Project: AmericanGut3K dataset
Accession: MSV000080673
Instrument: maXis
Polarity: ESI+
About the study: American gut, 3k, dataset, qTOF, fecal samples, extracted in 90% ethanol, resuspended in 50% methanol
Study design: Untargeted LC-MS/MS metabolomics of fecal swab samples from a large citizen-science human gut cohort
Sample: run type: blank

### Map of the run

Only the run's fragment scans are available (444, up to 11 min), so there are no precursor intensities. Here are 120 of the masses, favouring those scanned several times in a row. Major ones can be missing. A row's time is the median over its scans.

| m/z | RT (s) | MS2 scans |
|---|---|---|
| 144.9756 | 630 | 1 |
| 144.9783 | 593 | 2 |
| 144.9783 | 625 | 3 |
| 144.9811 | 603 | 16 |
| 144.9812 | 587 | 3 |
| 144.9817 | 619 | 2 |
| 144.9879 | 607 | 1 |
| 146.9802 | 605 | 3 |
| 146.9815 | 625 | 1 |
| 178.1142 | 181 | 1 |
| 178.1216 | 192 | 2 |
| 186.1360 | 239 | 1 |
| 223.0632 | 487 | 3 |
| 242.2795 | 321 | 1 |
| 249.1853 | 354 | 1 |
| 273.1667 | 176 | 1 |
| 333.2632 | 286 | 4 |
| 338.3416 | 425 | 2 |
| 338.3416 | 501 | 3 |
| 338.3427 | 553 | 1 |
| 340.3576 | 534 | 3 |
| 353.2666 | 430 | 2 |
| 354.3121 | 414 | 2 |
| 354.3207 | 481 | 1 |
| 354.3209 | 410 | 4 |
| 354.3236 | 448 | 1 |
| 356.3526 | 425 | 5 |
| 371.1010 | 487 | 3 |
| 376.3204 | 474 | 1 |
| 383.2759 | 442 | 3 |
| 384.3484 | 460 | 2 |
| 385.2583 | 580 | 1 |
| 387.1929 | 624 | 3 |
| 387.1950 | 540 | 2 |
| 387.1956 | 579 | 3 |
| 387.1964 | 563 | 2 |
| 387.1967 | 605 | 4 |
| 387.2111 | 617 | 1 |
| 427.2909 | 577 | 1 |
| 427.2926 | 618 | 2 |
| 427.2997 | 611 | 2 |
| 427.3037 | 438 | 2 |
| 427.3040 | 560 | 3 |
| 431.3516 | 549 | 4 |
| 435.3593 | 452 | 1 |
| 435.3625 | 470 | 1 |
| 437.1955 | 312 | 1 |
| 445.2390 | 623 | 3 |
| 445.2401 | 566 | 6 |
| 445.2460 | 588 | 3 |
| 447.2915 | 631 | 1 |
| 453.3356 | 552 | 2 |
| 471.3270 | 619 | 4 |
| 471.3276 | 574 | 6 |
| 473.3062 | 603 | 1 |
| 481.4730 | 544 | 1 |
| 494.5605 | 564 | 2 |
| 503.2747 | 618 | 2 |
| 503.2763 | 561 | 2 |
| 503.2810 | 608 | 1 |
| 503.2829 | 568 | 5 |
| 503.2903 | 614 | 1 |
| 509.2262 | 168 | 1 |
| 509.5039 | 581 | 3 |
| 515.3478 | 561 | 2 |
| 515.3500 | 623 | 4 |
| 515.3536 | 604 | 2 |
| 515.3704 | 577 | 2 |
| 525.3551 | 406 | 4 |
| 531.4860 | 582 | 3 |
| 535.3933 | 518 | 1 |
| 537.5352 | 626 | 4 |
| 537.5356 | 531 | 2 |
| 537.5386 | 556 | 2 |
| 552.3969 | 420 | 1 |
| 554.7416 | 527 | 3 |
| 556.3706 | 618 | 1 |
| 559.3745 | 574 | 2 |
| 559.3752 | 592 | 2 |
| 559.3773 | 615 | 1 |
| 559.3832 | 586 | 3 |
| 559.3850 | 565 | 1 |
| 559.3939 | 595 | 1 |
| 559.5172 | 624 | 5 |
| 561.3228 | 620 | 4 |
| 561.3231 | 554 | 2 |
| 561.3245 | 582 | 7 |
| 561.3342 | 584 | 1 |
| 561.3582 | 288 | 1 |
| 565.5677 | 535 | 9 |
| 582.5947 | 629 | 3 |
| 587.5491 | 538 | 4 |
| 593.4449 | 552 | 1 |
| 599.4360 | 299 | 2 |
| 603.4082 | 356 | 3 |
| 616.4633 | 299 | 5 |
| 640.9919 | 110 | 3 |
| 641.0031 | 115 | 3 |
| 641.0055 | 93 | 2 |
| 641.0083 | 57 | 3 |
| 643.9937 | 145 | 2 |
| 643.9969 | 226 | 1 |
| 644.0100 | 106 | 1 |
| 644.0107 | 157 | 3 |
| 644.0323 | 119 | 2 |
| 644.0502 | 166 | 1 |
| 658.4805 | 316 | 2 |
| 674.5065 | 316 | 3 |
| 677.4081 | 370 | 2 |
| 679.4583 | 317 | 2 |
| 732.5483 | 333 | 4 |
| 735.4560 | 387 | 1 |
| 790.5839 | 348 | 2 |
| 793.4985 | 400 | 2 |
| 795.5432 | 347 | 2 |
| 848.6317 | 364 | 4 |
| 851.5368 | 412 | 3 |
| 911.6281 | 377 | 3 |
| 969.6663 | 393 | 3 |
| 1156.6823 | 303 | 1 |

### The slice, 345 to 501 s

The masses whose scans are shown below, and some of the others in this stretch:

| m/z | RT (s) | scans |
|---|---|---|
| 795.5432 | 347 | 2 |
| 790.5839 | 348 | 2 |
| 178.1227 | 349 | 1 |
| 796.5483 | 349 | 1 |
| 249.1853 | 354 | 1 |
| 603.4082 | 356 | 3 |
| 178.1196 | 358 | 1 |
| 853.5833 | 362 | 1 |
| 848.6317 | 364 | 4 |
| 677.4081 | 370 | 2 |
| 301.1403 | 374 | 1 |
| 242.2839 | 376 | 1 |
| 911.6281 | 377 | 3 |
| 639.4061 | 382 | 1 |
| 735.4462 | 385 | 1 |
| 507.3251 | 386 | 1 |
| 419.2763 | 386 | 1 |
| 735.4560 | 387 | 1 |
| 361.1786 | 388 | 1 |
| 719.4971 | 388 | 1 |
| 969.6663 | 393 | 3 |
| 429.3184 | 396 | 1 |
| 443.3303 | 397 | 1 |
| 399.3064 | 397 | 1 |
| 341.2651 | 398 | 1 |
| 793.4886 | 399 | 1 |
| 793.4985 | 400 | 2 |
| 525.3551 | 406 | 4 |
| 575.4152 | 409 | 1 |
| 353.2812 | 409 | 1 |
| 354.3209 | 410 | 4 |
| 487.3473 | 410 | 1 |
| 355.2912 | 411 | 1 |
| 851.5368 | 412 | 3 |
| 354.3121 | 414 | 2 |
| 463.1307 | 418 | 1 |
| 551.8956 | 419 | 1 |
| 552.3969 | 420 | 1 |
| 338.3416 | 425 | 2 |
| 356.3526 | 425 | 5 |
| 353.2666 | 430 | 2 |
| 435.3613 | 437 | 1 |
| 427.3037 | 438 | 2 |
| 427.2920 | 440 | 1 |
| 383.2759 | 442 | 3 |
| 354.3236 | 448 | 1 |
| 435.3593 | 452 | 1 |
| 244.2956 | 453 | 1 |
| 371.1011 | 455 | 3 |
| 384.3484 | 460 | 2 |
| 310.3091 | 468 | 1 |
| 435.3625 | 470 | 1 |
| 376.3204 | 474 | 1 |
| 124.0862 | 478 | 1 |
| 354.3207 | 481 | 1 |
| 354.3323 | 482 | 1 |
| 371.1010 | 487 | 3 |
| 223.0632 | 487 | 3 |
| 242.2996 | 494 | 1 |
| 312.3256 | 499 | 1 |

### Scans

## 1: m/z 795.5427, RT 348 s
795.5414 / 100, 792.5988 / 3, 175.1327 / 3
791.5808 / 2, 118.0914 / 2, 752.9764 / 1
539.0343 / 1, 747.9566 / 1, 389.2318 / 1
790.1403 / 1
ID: Best ion formula, uncertain: C39H80NaO14+. This ion alone may not settle the call.

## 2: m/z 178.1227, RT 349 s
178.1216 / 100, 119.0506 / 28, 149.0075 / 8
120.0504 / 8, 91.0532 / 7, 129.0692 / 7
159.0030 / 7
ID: Composition C11H16NO+; not identified further. A better scan would help confirm this.

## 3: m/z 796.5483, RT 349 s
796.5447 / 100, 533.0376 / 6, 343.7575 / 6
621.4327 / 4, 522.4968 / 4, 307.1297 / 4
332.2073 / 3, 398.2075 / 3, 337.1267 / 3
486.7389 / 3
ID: Best ion formula, uncertain: C42H80NNaO9P+. This ion alone may not settle the call.

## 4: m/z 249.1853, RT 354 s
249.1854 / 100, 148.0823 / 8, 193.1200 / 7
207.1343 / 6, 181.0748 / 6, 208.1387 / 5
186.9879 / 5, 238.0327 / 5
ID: Composition C16H25O2+; not identified further. A better scan would help confirm this.

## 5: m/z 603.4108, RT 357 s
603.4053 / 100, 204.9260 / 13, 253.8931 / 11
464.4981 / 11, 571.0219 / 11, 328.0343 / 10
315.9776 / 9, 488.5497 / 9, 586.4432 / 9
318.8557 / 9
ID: Best ion formula, uncertain: C30H60NaO10+. This ion alone may not settle the call.

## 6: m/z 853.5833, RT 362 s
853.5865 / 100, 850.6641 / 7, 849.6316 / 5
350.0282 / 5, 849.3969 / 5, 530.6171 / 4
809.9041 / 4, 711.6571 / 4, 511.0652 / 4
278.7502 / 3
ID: Best ion formula, uncertain: C42H86NaO15+. This ion alone may not settle the call.

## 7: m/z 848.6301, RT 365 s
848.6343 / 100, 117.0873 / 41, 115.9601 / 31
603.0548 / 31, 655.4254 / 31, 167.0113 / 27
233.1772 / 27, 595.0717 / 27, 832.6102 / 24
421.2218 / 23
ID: Best ion formula, uncertain: C42H90NO15+. A better scan would help confirm this. Some main peaks are unassigned, so the spectrum may be mixed.

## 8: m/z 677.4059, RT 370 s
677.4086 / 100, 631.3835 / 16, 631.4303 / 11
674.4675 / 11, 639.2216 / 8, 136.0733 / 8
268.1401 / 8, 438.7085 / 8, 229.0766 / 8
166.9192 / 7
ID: Best ion formula, uncertain: C34H61O13+. A better scan would help confirm this.

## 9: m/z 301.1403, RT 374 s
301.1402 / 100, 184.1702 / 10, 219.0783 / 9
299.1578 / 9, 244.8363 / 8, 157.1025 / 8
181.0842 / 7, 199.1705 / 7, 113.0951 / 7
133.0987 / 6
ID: Best ion formula, uncertain: C16H22NaO4+. A better scan would help confirm this.

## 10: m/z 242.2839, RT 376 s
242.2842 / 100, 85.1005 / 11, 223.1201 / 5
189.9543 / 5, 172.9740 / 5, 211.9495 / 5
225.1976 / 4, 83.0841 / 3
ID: Composition C16H36N+; not identified further.

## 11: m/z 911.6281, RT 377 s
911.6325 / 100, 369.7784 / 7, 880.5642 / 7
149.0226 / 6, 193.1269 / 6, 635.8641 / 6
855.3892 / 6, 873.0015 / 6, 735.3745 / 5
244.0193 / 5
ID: Composition C45H92NaO16+; not identified further. This ion alone may not settle the call.

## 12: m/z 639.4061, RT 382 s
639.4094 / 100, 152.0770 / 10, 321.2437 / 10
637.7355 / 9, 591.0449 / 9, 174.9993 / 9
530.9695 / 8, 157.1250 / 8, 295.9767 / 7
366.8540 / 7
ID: Best ion formula, uncertain: C33H60NaO10+. A better scan would help confirm this.

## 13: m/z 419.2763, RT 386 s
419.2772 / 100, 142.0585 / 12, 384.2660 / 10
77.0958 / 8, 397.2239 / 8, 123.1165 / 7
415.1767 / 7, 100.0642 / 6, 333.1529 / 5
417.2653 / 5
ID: Best ion formula, uncertain: C25H39O5+. A better scan would help confirm this.

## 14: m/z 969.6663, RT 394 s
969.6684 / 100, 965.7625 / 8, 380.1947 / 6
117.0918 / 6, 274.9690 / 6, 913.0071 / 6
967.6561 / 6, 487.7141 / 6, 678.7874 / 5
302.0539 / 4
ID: Best ion formula, uncertain: C48H98NaO17+. This ion alone may not settle the call.

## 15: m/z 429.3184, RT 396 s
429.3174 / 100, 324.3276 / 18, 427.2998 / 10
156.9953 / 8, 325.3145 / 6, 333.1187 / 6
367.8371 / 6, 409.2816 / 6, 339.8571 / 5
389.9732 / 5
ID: Best ion formula, uncertain: C24H45O6+. A better scan would help confirm this.

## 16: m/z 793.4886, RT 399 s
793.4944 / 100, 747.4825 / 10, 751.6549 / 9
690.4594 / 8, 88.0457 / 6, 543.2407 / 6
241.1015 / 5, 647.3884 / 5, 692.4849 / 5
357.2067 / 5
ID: Best ion formula, uncertain: C38H74NaO15+. This ion alone may not settle the call.

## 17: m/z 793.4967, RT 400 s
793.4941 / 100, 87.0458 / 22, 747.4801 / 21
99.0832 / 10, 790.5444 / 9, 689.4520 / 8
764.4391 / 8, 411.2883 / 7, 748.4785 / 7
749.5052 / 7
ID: Best ion formula, uncertain: C38H74NaO15+. This ion alone may not settle the call.

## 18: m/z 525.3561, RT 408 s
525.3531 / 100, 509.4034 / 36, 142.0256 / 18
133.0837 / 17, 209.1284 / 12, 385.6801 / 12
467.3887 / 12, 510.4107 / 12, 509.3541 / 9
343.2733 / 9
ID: Best ion formula, uncertain: C33H49O5+. A better scan would help confirm this.

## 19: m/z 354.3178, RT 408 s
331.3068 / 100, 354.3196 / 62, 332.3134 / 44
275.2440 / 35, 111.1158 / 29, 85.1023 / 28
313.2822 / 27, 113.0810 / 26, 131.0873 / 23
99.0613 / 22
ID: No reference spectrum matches. Formula: undetermined. Small ions: 113.0810 C4H9N4+, 111.1158 C8H15+.

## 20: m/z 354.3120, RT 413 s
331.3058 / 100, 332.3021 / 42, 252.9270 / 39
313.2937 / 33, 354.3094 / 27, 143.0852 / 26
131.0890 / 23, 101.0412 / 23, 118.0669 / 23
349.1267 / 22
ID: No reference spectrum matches. Formula: undetermined. Small ions: 143.0852 C11H11+.

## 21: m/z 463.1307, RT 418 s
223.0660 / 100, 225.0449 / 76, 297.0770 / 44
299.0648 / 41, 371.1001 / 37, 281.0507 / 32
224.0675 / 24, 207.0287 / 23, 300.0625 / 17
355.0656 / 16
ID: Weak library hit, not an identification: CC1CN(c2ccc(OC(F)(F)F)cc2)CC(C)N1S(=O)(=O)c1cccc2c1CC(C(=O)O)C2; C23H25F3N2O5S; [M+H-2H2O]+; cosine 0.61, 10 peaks. Formula: undetermined.

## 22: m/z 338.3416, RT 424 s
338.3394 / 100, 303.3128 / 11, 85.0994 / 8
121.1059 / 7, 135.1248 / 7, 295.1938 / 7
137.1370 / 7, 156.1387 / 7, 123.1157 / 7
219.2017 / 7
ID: Best ion formula, uncertain: C22H44NO+.

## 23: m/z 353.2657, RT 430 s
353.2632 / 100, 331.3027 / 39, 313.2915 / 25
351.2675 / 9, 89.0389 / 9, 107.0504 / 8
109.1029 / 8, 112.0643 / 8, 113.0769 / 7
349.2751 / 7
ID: Composition C19H38NaO4+; not identified further. This ion alone may not settle the call.

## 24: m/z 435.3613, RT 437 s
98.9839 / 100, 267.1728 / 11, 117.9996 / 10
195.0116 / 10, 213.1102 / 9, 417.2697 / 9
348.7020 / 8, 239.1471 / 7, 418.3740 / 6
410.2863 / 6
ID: Tentatively Tris(2-ethylhexyl)phosphate, CCCCC(CC)COP(=O)(OCC(CC)CCCC)OCC(CC)CCCC (C24H51O4P, [M+H]+). Class: Organic phosphoric acids and derivatives.
Ranked candidates for C24H51O4P [M+H]+:
  Tris(2-ethylhexyl)phosphate, CCCCC(CC)COP(=O)(OCC(CC)CCCC)OCC(CC)CCCC (53%)
  didodecyl hydrogen phosphate, CCCCCCCCCCCCOP(=O)(O)OCCCCCCCCCCCC (3%)
  none of these (44%)
Assigned peaks:
  98.9839: H4O4P+
  267.1728: C12H28O4P+

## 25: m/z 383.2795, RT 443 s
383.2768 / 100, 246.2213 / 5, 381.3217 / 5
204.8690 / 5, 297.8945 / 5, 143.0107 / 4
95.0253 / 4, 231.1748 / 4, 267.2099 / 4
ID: Best ion formula, uncertain: C22H39O5+. A better scan would help confirm this.

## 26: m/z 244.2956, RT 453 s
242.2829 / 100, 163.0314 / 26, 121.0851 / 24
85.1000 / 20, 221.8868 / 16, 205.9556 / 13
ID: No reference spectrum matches. Formula: undetermined.

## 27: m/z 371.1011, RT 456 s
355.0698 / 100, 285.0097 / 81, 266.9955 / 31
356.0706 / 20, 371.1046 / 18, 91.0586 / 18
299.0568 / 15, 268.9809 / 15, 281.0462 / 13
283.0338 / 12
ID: Likely siloxane background ion.

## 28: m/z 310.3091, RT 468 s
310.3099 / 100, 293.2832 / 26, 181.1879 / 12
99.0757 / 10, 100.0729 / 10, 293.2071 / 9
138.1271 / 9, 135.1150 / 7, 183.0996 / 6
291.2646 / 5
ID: A weak lead: FA 20:1 amide, C20H39NO, [M+H]+.

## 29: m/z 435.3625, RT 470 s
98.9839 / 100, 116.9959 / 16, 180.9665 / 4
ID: Tentatively Tris(2-ethylhexyl)phosphate, CCCCC(CC)COP(=O)(OCC(CC)CCCC)OCC(CC)CCCC (C24H51O4P, [M+H]+). Class: Organic phosphoric acids and derivatives.
Ranked candidates for C24H51O4P [M+H]+:
  Tris(2-ethylhexyl)phosphate, CCCCC(CC)COP(=O)(OCC(CC)CCCC)OCC(CC)CCCC (68%)
  dodecyl dihexyl phosphate, CCCCCCCCCCCCOP(=O)(OCCCCCC)OCCCCCC (5%)
  none of these (27%)
Assigned peaks:
  98.9839: H4O4P+

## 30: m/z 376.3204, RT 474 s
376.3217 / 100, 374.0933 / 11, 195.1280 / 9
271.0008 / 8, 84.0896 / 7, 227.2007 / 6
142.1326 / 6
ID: Composition C24H42NO2+; not identified further. A better scan would help confirm this.

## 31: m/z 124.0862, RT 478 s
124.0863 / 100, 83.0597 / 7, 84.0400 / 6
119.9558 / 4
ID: Composition C6H10N3+; not identified further. A better scan would help confirm this.

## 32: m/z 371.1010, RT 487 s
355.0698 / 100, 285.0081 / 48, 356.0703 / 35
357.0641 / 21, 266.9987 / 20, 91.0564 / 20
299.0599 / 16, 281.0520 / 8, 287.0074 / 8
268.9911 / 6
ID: Likely siloxane background ion.

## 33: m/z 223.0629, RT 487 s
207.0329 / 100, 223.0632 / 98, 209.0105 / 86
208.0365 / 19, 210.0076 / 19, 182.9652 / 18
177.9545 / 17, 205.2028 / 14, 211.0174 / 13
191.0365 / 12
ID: Likely siloxane background ion.

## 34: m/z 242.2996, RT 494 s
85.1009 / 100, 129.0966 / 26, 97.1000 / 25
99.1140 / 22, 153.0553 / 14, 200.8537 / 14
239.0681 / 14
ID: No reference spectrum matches. Formula: undetermined.

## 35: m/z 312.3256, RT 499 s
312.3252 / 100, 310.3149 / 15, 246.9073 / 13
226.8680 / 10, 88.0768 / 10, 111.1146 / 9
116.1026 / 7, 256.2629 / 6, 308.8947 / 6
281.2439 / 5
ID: Best ion formula, uncertain: C20H42NO+.

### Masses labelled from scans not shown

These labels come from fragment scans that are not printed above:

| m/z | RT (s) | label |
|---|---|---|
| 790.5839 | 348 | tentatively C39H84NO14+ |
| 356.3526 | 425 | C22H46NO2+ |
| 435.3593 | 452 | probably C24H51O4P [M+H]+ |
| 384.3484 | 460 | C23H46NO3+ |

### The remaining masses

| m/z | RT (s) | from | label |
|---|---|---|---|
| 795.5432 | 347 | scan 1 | tentatively C39H80NaO14+ |
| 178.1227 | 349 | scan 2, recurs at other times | probably C11H16NO+ (perhaps background, or a peak's tail) |
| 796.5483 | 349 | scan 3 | tentatively C42H80NNaO9P+ |
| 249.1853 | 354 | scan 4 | probably C16H25O2+ |
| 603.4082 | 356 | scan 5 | tentatively C30H60NaO10+ |
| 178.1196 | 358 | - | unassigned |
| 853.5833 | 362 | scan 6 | tentatively C42H86NaO15+ |
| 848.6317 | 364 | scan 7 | tentatively C42H90NO15+ (the spectrum may be mixed) |
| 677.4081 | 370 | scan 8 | tentatively C34H61O13+ |
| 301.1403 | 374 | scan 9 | tentatively C16H22NaO4+ |
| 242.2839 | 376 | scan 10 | probably C16H36N+ |
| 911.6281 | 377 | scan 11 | probably C45H92NaO16+ |
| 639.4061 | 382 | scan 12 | tentatively C33H60NaO10+ |
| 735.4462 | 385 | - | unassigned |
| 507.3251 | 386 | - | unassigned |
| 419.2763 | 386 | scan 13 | tentatively C25H39O5+ |
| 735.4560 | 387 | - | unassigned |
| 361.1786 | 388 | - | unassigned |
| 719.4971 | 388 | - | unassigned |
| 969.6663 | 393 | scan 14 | tentatively C48H98NaO17+ |
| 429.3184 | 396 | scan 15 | tentatively C24H45O6+ |
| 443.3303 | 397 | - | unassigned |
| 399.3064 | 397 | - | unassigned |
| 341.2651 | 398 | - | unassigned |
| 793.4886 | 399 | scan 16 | tentatively C38H74NaO15+ |
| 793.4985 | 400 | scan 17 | tentatively C38H74NaO15+ |
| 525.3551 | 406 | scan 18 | tentatively C33H49O5+ |
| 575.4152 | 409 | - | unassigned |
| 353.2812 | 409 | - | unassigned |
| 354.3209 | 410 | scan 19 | unassigned |
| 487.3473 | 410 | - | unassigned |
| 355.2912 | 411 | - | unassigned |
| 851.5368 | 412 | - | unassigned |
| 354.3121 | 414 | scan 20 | unassigned |
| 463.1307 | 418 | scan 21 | unassigned |
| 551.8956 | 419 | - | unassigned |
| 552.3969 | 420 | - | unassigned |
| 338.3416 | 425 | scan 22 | tentatively C22H44NO+ |
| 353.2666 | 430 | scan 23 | probably C19H38NaO4+ |
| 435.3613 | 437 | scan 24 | tentatively Tris(2-ethylhexyl)phosphate, C24H51O4P [M+H]+, usually a lab contaminant |
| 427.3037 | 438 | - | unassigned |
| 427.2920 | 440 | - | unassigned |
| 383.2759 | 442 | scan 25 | tentatively C22H39O5+ |
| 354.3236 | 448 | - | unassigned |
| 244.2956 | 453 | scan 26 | unassigned |
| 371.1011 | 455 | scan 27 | probably a siloxane background ion |
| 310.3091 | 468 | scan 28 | tentatively FA 20:1 amide, C20H39NO [M+H]+ |
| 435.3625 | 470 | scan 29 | tentatively Tris(2-ethylhexyl)phosphate, C24H51O4P [M+H]+, usually a lab contaminant |
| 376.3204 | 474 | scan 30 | probably C24H42NO2+ |
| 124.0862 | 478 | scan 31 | probably C6H10N3+ |
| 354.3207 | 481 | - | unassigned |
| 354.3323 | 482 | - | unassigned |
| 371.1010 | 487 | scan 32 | probably a siloxane background ion |
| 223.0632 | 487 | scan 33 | probably a siloxane background ion |
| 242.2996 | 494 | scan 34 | unassigned |
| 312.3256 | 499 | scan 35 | tentatively C20H42NO+ |